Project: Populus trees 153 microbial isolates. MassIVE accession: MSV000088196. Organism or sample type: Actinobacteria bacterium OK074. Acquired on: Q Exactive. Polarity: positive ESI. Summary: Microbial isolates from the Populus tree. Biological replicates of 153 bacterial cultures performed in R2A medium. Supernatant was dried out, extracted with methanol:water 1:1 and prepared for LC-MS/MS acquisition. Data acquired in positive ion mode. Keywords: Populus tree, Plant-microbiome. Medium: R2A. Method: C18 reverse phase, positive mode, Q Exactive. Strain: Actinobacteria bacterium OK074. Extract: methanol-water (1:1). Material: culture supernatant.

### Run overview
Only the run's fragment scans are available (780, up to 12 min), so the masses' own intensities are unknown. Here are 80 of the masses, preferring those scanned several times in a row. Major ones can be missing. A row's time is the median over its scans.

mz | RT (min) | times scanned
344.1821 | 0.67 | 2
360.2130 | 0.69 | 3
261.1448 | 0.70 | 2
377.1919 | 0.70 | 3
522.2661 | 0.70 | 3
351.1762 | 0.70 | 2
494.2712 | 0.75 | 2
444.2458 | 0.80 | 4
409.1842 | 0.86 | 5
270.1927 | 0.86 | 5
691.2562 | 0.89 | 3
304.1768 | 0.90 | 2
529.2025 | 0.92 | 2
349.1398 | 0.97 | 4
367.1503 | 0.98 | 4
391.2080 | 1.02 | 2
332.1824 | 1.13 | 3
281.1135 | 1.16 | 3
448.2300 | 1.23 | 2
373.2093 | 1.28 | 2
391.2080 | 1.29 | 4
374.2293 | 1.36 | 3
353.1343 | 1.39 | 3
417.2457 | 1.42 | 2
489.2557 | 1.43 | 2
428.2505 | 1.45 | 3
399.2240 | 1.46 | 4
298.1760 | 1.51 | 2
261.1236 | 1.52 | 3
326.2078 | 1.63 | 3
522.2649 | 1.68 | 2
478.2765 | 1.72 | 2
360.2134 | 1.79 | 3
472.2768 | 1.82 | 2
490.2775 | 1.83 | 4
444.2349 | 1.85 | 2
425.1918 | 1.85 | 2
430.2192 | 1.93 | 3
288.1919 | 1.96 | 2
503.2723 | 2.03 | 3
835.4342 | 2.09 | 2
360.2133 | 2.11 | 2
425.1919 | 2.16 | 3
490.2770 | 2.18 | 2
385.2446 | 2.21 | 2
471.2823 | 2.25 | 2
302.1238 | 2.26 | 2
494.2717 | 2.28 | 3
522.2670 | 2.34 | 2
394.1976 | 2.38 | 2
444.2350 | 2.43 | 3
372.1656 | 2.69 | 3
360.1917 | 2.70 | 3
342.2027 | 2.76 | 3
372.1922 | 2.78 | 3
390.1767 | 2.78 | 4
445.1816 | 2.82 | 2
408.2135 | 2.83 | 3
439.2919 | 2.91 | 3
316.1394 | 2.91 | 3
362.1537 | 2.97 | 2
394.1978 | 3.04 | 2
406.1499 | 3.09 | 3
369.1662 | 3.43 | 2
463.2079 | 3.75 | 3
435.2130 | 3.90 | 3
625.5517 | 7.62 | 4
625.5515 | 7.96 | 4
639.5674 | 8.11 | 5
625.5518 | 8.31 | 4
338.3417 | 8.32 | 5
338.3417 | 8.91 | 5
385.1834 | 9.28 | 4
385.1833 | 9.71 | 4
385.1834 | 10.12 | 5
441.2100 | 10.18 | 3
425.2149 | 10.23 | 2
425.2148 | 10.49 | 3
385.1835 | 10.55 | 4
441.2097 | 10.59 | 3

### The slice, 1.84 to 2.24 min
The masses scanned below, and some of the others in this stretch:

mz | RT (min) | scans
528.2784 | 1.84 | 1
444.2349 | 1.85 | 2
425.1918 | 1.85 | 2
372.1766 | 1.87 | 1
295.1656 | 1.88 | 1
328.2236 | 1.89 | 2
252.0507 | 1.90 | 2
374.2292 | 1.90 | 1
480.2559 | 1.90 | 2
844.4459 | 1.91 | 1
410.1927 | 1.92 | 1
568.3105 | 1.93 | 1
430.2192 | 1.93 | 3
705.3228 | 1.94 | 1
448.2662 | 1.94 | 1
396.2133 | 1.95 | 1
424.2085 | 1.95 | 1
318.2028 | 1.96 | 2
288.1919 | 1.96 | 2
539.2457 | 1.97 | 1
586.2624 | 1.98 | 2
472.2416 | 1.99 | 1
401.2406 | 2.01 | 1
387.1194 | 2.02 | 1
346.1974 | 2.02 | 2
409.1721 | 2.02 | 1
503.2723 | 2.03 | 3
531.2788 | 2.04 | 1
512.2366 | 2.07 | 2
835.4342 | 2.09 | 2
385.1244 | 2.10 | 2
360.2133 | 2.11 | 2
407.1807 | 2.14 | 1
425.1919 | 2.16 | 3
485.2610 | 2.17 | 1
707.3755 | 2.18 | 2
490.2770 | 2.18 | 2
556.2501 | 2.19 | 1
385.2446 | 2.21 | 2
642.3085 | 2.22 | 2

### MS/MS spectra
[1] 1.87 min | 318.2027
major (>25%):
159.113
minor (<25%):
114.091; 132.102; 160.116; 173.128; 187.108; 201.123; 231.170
Likely formula C14H27N3O5 ([M+H]+, ion C14H28N3O5+). (p = 1.00). Class: Carboxylic acids and derivatives.
Structure candidates for C14H27N3O5 [M+H]+, most likely first:
- 0.25 Ser-Val-Leu, CC(C)CC(NC(=O)C(NC(=O)C(N)CO)C(C)C)C(=O)O
- 0.12 Ser-Val-Ile, CCC(C)C(NC(=O)C(NC(=O)C(N)CO)C(C)C)C(=O)O
- 0.63 none of these
Peaks:
- 187.108 C8H15N2O3+
- 173.128 C8H17N2O2+
- 159.113 C7H15N2O2+
- 132.102 C6H14NO2+

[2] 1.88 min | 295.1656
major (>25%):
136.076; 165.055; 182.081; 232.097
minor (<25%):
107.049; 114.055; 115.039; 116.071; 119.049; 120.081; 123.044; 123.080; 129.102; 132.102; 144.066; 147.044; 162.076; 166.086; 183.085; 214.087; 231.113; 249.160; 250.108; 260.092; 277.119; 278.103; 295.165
Tentatively H-Tyr-Leu-OH, CC(C)CC(NC(=O)C(N)Cc1ccc(O)cc1)C(=O)O or a related isomer (C15H22N2O4, [M+H]+). (p = 0.69). Class: Carboxylic acids and derivatives.
Peaks:
- 295.165 C15H23N2O4+ (precursor)
- 250.108 C13H16NO4+
- 249.160 C14H21N2O2+
- 232.097 C13H14NO3+
- 231.113 C13H15N2O2+
- 214.087 C13H12NO2+
- 182.081 C9H12NO3+
- 166.086 C9H12NO2+
- 165.055 C9H9O3+
- 147.044 C9H7O2+
- 144.066 C6H10NO3+
- 136.076 C8H10NO+
- 123.044 C7H7O2+
- 119.049 C8H7O+
- 115.039 C5H7O3+
- 107.049 C7H7O+

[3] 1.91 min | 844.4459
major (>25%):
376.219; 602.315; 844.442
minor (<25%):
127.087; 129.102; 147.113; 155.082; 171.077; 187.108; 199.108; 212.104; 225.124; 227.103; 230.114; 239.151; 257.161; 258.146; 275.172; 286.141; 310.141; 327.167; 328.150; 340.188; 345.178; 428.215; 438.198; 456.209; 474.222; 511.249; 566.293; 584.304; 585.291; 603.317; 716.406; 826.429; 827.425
Small ions: 171.077 C7H11N2O3+, 127.087 C6H11N2O+. No confident formula. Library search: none.

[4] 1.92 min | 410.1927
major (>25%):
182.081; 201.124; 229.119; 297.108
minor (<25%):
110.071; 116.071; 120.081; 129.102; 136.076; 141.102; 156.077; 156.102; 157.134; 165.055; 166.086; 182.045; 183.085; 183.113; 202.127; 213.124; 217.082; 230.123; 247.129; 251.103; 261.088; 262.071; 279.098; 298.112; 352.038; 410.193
Tentatively Ile-Asp-Tyr, CCC(C)C(N)C(=O)NC(CC(=O)O)C(=O)NC(Cc1ccc(O)cc1)C(=O)O or a related isomer (C19H27N3O7, [M+H]+). (p = 0.51). Class: Polypeptides.
Peaks:
- 410.193 C19H28N3O7+ (precursor)
- 297.108 C13H17N2O6+
- 279.098 C13H15N2O5+
- 251.103 C12H15N2O4+
- 229.119 C10H17N2O4+
- 213.124 C10H17N2O3+
- 201.124 C9H17N2O3+
- 183.113 C9H15N2O2+
- 182.081 C9H12NO3+
- 165.055 C9H9O3+
- 156.077 C6H10N3O2+
- 136.076 C8H10NO+
- 116.071 C5H10NO2+
- 110.071 C5H8N3+

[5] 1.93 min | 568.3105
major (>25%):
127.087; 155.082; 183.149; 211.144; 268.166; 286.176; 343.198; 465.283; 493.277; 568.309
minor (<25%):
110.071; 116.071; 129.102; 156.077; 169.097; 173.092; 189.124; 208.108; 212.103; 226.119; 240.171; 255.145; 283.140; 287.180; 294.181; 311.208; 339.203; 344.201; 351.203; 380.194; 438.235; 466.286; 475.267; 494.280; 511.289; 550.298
Likely formula C25H41N7O8 ([M+H]+, ion C25H42N7O8+). (p = 0.97). Class: Polypeptides.
Peaks:
- 568.309 C25H42N7O8+ (precursor)
- 550.298 C25H40N7O7+
- 511.289 C23H39N6O7+
- 493.277 C23H37N6O6+
- 475.267 C23H35N6O5+
- 465.283 C22H37N6O5+
- 438.235 C20H32N5O6+
- 380.194 C17H26N5O5+
- 351.203 C17H27N4O4+
- 343.198 C15H27N4O5+
- 339.203 C16H27N4O4+
- 294.181 C15H24N3O3+
- 286.176 C13H24N3O4+
- 283.140 C12H19N4O4+
- 268.166 C13H22N3O3+
- 240.171 C12H22N3O2+
- 226.119 C10H16N3O3+
- 212.103 C9H14N3O3+
- 211.144 C11H19N2O2+
- 208.108 C10H14N3O2+
- 189.124 C8H17N2O3+
- 183.149 C10H19N2O+
- 173.092 C7H13N2O3+
- 169.097 C8H13N2O2+
- 156.077 C6H10N3O2+
- 155.082 C7H11N2O2+
- 127.087 C6H11N2O+
- 116.071 C5H10NO2+
- 110.071 C5H8N3+

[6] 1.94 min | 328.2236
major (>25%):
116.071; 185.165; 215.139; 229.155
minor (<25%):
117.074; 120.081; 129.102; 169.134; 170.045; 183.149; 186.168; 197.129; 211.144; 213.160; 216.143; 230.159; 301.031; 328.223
Tentatively Ile-Pro-Val, CCC(C)C(N)C(=O)N1CCCC1C(=O)NC(C(=O)O)C(C)C or a related isomer (C16H29N3O4, [M+H]+). A better scan would help confirm this. (p = 0.52).
Structure candidates for C16H29N3O4 [M+H]+, most likely first:
- 0.25 Ile-Pro-Val, CCC(C)C(N)C(=O)N1CCCC1C(=O)NC(C(=O)O)C(C)C
- 0.11 Leu-Pro-Val, CC(C)CC(N)C(=O)N1CCCC1C(=O)NC(C(=O)O)C(C)C
- 0.64 none of these
Peaks:
- 328.223 C16H30N3O4+ (precursor)
- 229.155 C11H21N2O3+
- 215.139 C10H19N2O3+
- 213.160 C11H21N2O2+
- 211.144 C11H19N2O2+
- 197.129 C10H17N2O2+
- 185.165 C10H21N2O+
- 183.149 C10H19N2O+
- 169.134 C9H17N2O+
- 116.071 C5H10NO2+

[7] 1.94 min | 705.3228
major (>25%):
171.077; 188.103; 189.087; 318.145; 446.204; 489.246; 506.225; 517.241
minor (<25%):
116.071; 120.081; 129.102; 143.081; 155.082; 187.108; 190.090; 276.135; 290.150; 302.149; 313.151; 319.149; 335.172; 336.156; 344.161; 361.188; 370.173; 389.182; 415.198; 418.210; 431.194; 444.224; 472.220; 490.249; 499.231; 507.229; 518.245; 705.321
Tentative composition C31H45N8O11+. A better scan would help confirm this. (p = 0.71).
Peaks:
- 705.321 C31H45N8O11+ (precursor)
- 506.225 C23H32N5O8+
- 499.231 C24H31N6O6+
- 446.204 C21H28N5O6+
- 418.210 C20H28N5O5+
- 415.198 C21H27N4O5+
- 389.182 C19H25N4O5+
- 370.173 C15H24N5O6+
- 336.156 C16H22N3O5+
- 335.172 C16H23N4O4+
- 318.145 C16H20N3O4+
- 313.151 C13H21N4O5+
- 290.150 C15H20N3O3+
- 276.135 C14H18N3O3+
- 189.087 C7H13N2O4+
- 188.103 C7H14N3O3+
- 187.108 C8H15N2O3+
- 171.077 C7H11N2O3+
- 155.082 C7H11N2O2+
- 143.081 C6H11N2O2+
- 116.071 C5H10NO2+

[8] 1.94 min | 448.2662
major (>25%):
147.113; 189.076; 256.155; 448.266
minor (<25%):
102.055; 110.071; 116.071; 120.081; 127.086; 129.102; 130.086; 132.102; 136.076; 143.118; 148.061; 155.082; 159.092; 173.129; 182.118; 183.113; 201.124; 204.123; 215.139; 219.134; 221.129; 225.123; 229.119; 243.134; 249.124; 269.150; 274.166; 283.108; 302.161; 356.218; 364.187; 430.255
Tentative composition C20H38N3O8+. (p = 0.62).
Peaks:
- 448.266 C20H38N3O8+ (precursor)
- 430.255 C20H36N3O7+
- 364.187 C18H26N3O5+
- 356.218 C17H30N3O5+
- 302.161 C14H24NO6+
- 274.166 C13H24NO5+
- 269.150 C13H21N2O4+
- 256.155 C13H22NO4+
- 243.134 C11H19N2O4+
- 229.119 C10H17N2O4+
- 225.123 C11H17N2O3+
- 221.129 C12H17N2O2+
- 219.134 C9H19N2O4+
- 215.139 C10H19N2O3+
- 204.123 C9H18NO4+
- 201.124 C9H17N2O3+
- 189.076 C8H13O5+
- 183.113 C9H15N2O2+
- 182.118 C10H16NO2+
- 173.129 C8H17N2O2+
- 159.092 C10H11N2+
- 155.082 C7H11N2O2+
- 148.061 C5H10NO4+
- 147.113 C6H15N2O2+
- 143.118 C7H15N2O+
- 136.076 C8H10NO+
- 132.102 C6H14NO2+
- 130.086 C6H12NO2+
- 127.086 C6H11N2O+
- 116.071 C5H10NO2+
- 110.071 C5H8N3+
- 102.055 C4H8NO2+

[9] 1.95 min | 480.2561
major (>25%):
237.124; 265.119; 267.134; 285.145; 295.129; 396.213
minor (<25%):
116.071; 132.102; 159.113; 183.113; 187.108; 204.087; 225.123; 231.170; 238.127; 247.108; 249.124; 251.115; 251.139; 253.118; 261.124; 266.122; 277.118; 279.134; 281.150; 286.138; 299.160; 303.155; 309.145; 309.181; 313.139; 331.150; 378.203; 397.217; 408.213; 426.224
Losses from the precursor: 3 H2O to 426.224. Small ions: 159.113 C7H15N2O2+, 132.102 C6H14NO2+, 116.071 C5H10NO2+. No confident formula. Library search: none.

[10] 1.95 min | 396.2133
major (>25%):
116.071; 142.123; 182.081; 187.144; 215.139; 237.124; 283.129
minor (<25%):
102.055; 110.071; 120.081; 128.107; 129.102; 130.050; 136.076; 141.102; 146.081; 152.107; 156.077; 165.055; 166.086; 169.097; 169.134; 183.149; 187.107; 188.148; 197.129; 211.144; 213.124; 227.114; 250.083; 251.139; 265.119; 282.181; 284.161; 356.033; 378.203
Composition C19H30N3O6+; not identified further. (p = 1.00).
Peaks:
- 378.203 C19H28N3O5+
- 284.161 C13H22N3O4+
- 283.129 C13H19N2O5+
- 282.181 C14H24N3O3+
- 265.119 C13H17N2O4+
- 251.139 C13H19N2O3+
- 250.083 C11H12N3O4+
- 237.124 C12H17N2O3+
- 215.139 C10H19N2O3+
- 213.124 C10H17N2O3+
- 211.144 C11H19N2O2+
- 197.129 C10H17N2O2+
- 187.144 C9H19N2O2+
- 187.107 C8H15N2O3+
- 183.149 C10H19N2O+
- 182.081 C9H12NO3+
- 169.134 C9H17N2O+
- 169.097 C8H13N2O2+
- 166.086 C9H12NO2+
- 165.055 C9H9O3+
- 156.077 C6H10N3O2+
- 152.107 C9H14NO+
- 146.081 C6H12NO3+
- 142.123 C8H16NO+
- 141.102 C7H13N2O+
- 136.076 C8H10NO+
- 130.050 C5H8NO3+
- 128.107 C7H14NO+
- 116.071 C5H10NO2+
- 110.071 C5H8N3+
- 102.055 C4H8NO2+

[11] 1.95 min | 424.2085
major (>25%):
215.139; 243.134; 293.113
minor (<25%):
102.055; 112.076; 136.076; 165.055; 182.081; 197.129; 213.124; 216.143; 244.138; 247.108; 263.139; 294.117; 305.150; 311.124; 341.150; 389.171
Tentatively Ile-Tyr-Glu, CCC(C)C(N)C(=O)NC(Cc1ccc(O)cc1)C(=O)NC(CCC(=O)O)C(=O)O or a related isomer (C20H29N3O7, [M+H]+). (p = 0.52).
Peaks:
- 389.171 C20H25N2O6+
- 341.150 C19H21N2O4+
- 305.150 C16H21N2O4+
- 293.113 C14H17N2O5+
- 263.139 C14H19N2O3+
- 247.108 C13H15N2O3+
- 243.134 C11H19N2O4+
- 215.139 C10H19N2O3+
- 197.129 C10H17N2O2+
- 182.081 C9H12NO3+
- 136.076 C8H10NO+
- 112.076 C6H10NO+
- 102.055 C4H8NO2+

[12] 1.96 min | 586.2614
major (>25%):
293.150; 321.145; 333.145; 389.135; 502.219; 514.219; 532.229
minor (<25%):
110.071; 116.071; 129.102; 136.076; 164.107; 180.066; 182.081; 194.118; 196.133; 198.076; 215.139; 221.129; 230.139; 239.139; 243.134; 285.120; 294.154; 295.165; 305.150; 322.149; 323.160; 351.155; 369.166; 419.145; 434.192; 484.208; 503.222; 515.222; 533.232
Losses from the precursor: 3 H2O to 532.229. Small ions: 164.107 C10H14NO+, 136.076 C8H10NO+, 116.071 C5H10NO2+, 110.071 C5H8N3+. No confident formula. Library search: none.

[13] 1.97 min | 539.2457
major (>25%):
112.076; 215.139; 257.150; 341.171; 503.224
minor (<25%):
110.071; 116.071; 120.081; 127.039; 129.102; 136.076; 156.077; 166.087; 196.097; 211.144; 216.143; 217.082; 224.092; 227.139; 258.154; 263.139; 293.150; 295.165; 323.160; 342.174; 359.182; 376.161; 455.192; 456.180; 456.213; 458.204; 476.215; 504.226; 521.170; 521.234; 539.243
Likely formula C22H38N2O13 ([M+H]+, ion C22H39N2O13+). (p = 0.96).
Peaks:
- 539.243 C22H39N2O13+ (precursor)
- 521.234 C22H37N2O12+
- 503.224 C22H35N2O11+
- 341.171 C16H25N2O6+
- 293.150 C15H21N2O4+
- 257.150 C12H21N2O4+
- 224.092 C11H14NO4+
- 215.139 C10H19N2O3+
- 196.097 C10H14NO3+
- 136.076 C8H10NO+
- 127.039 C6H7O3+
- 116.071 C5H10NO2+
- 112.076 C6H10NO+

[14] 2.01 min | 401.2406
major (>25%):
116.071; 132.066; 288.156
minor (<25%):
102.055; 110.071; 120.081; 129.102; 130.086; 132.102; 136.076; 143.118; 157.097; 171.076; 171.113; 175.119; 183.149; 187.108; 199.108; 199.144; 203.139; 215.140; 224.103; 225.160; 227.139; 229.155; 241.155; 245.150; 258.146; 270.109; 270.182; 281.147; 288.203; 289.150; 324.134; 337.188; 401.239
Likely formula C18H32N4O6 ([M+H]+, ion C18H33N4O6+). (p = 0.95).
Peaks:
- 401.239 C18H33N4O6+ (precursor)
- 337.188 C16H25N4O4+
- 288.156 C12H22N3O5+
- 270.182 C13H24N3O3+
- 270.109 C11H16N3O5+
- 258.146 C11H20N3O4+
- 245.150 C11H21N2O4+
- 241.155 C12H21N2O3+
- 229.155 C11H21N2O3+
- 227.139 C11H19N2O3+
- 225.160 C12H21N2O2+
- 224.103 C10H14N3O3+
- 215.140 C10H19N2O3+
- 203.139 C9H19N2O3+
- 199.144 C10H19N2O2+
- 199.108 C9H15N2O3+
- 187.108 C8H15N2O3+
- 183.149 C10H19N2O+
- 175.119 C6H15N4O2+
- 171.113 C8H15N2O2+
- 171.076 C7H11N2O3+
- 157.097 C7H13N2O2+
- 143.118 C7H15N2O+
- 136.076 C8H10NO+
- 132.102 C6H14NO2+
- 132.066 C5H10NO3+
- 130.086 C6H12NO2+
- 116.071 C5H10NO2+
- 110.071 C5H8N3+
- 102.055 C4H8NO2+

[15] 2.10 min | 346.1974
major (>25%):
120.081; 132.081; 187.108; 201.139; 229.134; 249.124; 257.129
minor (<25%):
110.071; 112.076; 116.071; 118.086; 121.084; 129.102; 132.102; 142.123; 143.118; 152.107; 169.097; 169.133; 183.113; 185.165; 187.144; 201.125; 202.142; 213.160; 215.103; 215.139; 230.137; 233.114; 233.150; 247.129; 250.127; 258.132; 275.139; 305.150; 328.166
Tentative composition C15H28N3O6+. (p = 0.56).
Peaks:
- 257.129 C15H17N2O2+
- 249.124 C13H17N2O3+
- 247.129 C10H19N2O5+
- 233.150 C10H21N2O4+
- 233.114 C9H17N2O5+
- 229.134 C14H17N2O+
- 215.139 C10H19N2O3+
- 215.103 C9H15N2O4+
- 213.160 C11H21N2O2+
- 201.139 C13H17N2+
- 201.125 C9H17N2O3+
- 187.144 C9H19N2O2+
- 187.108 C8H15N2O3+
- 185.165 C10H21N2O+
- 169.097 C8H13N2O2+
- 143.118 C7H15N2O+
- 142.123 C8H16NO+
- 132.102 C6H14NO2+
- 132.081 C9H10N+
- 116.071 C5H10NO2+

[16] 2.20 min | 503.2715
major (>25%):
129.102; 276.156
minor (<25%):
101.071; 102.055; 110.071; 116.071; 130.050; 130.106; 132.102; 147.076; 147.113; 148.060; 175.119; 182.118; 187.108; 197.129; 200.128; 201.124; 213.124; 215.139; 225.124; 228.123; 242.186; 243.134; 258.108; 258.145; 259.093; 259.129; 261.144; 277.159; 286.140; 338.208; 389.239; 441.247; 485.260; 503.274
Likely formula C22H38N4O9 ([M+H]+, ion C22H39N4O9+). (p = 0.86).
Peaks:
- 503.274 C22H39N4O9+ (precursor)
- 389.239 C17H33N4O6+
- 276.156 C11H22N3O5+
- 261.144 C11H21N2O5+
- 259.129 C11H19N2O5+
- 258.108 C10H16N3O5+
- 243.134 C11H19N2O4+
- 242.186 C12H24N3O2+
- 200.128 C10H18NO3+
- 147.113 C6H15N2O2+
- 116.071 C5H10NO2+

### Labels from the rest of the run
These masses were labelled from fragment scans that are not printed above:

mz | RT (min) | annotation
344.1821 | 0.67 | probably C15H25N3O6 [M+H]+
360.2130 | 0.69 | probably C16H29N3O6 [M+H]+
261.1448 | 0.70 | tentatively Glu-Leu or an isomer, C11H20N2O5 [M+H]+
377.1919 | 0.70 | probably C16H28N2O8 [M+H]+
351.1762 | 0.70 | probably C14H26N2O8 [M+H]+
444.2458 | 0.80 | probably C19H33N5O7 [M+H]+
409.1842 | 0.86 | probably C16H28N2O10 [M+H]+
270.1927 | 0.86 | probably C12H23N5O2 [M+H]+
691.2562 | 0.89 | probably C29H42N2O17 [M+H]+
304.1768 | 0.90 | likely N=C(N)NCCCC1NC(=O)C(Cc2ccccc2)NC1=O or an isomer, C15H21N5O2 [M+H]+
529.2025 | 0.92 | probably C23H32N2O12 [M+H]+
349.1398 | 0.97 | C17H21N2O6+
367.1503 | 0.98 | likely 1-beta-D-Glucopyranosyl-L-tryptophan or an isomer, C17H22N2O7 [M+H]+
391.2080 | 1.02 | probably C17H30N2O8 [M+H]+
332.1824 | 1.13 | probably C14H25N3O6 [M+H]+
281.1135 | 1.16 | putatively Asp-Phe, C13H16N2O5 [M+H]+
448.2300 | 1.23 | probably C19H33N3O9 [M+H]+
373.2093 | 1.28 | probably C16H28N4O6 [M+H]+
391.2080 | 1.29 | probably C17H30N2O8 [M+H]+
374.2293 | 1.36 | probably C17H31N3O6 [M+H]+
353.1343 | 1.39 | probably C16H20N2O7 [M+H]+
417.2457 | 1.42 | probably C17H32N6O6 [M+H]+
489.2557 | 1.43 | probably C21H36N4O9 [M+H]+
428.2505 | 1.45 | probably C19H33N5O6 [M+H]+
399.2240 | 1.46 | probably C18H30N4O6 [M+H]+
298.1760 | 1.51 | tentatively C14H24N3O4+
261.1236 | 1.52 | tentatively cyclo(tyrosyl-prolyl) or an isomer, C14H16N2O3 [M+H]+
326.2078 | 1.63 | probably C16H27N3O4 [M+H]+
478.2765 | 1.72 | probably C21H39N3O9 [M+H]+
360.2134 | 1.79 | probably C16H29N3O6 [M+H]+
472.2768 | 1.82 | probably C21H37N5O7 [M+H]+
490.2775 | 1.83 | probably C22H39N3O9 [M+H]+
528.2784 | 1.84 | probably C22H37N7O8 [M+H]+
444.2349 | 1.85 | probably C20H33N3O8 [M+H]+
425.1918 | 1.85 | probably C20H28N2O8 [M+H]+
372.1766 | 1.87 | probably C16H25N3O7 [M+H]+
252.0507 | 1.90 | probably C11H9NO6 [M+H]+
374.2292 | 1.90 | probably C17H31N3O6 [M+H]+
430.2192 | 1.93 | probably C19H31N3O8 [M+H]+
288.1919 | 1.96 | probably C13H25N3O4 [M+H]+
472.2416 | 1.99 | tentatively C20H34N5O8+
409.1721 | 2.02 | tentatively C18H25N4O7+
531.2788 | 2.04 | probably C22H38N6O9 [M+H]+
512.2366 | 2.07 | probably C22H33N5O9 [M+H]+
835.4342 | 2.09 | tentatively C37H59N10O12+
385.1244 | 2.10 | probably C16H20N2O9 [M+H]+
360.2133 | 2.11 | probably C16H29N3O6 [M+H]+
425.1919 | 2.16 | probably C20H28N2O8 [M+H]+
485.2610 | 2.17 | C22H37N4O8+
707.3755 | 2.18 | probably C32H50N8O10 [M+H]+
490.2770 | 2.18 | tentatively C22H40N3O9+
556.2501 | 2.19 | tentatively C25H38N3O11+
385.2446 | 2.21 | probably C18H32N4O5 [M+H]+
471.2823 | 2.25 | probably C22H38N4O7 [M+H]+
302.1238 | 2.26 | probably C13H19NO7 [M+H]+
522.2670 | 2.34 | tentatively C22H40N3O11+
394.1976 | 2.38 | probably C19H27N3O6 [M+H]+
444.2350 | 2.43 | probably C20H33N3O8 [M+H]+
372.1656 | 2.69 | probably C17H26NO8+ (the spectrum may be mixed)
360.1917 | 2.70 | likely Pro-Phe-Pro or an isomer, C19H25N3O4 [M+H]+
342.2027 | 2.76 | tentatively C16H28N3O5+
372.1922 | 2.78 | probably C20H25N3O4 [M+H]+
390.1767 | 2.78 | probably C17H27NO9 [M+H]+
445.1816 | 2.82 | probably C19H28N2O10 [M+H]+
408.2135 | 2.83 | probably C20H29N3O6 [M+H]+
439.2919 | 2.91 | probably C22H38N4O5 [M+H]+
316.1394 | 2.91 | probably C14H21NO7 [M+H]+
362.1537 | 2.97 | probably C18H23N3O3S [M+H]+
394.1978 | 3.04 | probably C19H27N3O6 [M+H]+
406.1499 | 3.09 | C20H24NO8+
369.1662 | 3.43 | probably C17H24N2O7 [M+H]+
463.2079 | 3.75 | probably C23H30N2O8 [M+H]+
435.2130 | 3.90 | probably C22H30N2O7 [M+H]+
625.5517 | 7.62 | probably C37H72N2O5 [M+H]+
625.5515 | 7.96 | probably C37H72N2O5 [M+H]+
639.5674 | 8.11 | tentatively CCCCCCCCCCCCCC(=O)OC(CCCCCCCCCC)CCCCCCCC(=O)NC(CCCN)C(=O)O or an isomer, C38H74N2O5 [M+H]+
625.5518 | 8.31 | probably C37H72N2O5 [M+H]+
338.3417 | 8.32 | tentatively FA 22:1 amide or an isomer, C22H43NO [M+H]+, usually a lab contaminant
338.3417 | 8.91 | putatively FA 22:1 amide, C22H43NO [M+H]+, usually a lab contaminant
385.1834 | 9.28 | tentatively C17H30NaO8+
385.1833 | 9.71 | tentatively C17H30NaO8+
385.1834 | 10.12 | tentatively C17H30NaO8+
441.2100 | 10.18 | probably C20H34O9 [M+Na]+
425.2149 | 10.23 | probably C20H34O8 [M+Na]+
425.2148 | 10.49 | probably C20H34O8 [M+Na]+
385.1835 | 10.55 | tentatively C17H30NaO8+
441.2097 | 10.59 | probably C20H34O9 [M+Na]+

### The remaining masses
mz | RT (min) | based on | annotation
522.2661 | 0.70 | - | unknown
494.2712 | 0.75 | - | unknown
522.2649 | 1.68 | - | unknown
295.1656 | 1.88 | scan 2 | tentatively H-Tyr-Leu-OH or an isomer, C15H22N2O4 [M+H]+
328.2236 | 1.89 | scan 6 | tentatively Ile-Pro-Val or an isomer, C16H29N3O4 [M+H]+
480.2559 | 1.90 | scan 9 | unknown
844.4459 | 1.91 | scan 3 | unknown
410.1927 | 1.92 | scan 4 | tentatively Ile-Asp-Tyr or an isomer, C19H27N3O7 [M+H]+
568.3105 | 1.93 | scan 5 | probably C25H41N7O8 [M+H]+
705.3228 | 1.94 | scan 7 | tentatively C31H45N8O11+
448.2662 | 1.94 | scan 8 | tentatively C20H38N3O8+
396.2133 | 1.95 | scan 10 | C19H30N3O6+
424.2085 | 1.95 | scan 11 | tentatively Ile-Tyr-Glu or an isomer, C20H29N3O7 [M+H]+
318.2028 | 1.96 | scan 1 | probably C14H27N3O5 [M+H]+
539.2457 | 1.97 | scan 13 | probably C22H38N2O13 [M+H]+
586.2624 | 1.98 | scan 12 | unknown
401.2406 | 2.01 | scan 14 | probably C18H32N4O6 [M+H]+
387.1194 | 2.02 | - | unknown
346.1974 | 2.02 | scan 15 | tentatively C15H28N3O6+
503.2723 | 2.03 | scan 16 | probably C22H38N4O9 [M+H]+
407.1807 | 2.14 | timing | probably [M+H-H2O]+ of the molecule that gives 425.1919 (C20H28N2O8)
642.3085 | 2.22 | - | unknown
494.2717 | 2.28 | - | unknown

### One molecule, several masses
- At 2.16 min, 2 masses probably come from one molecule, C20H28N2O8: 425.1919 [M+H]+ and 407.1807 [M+H-H2O]+.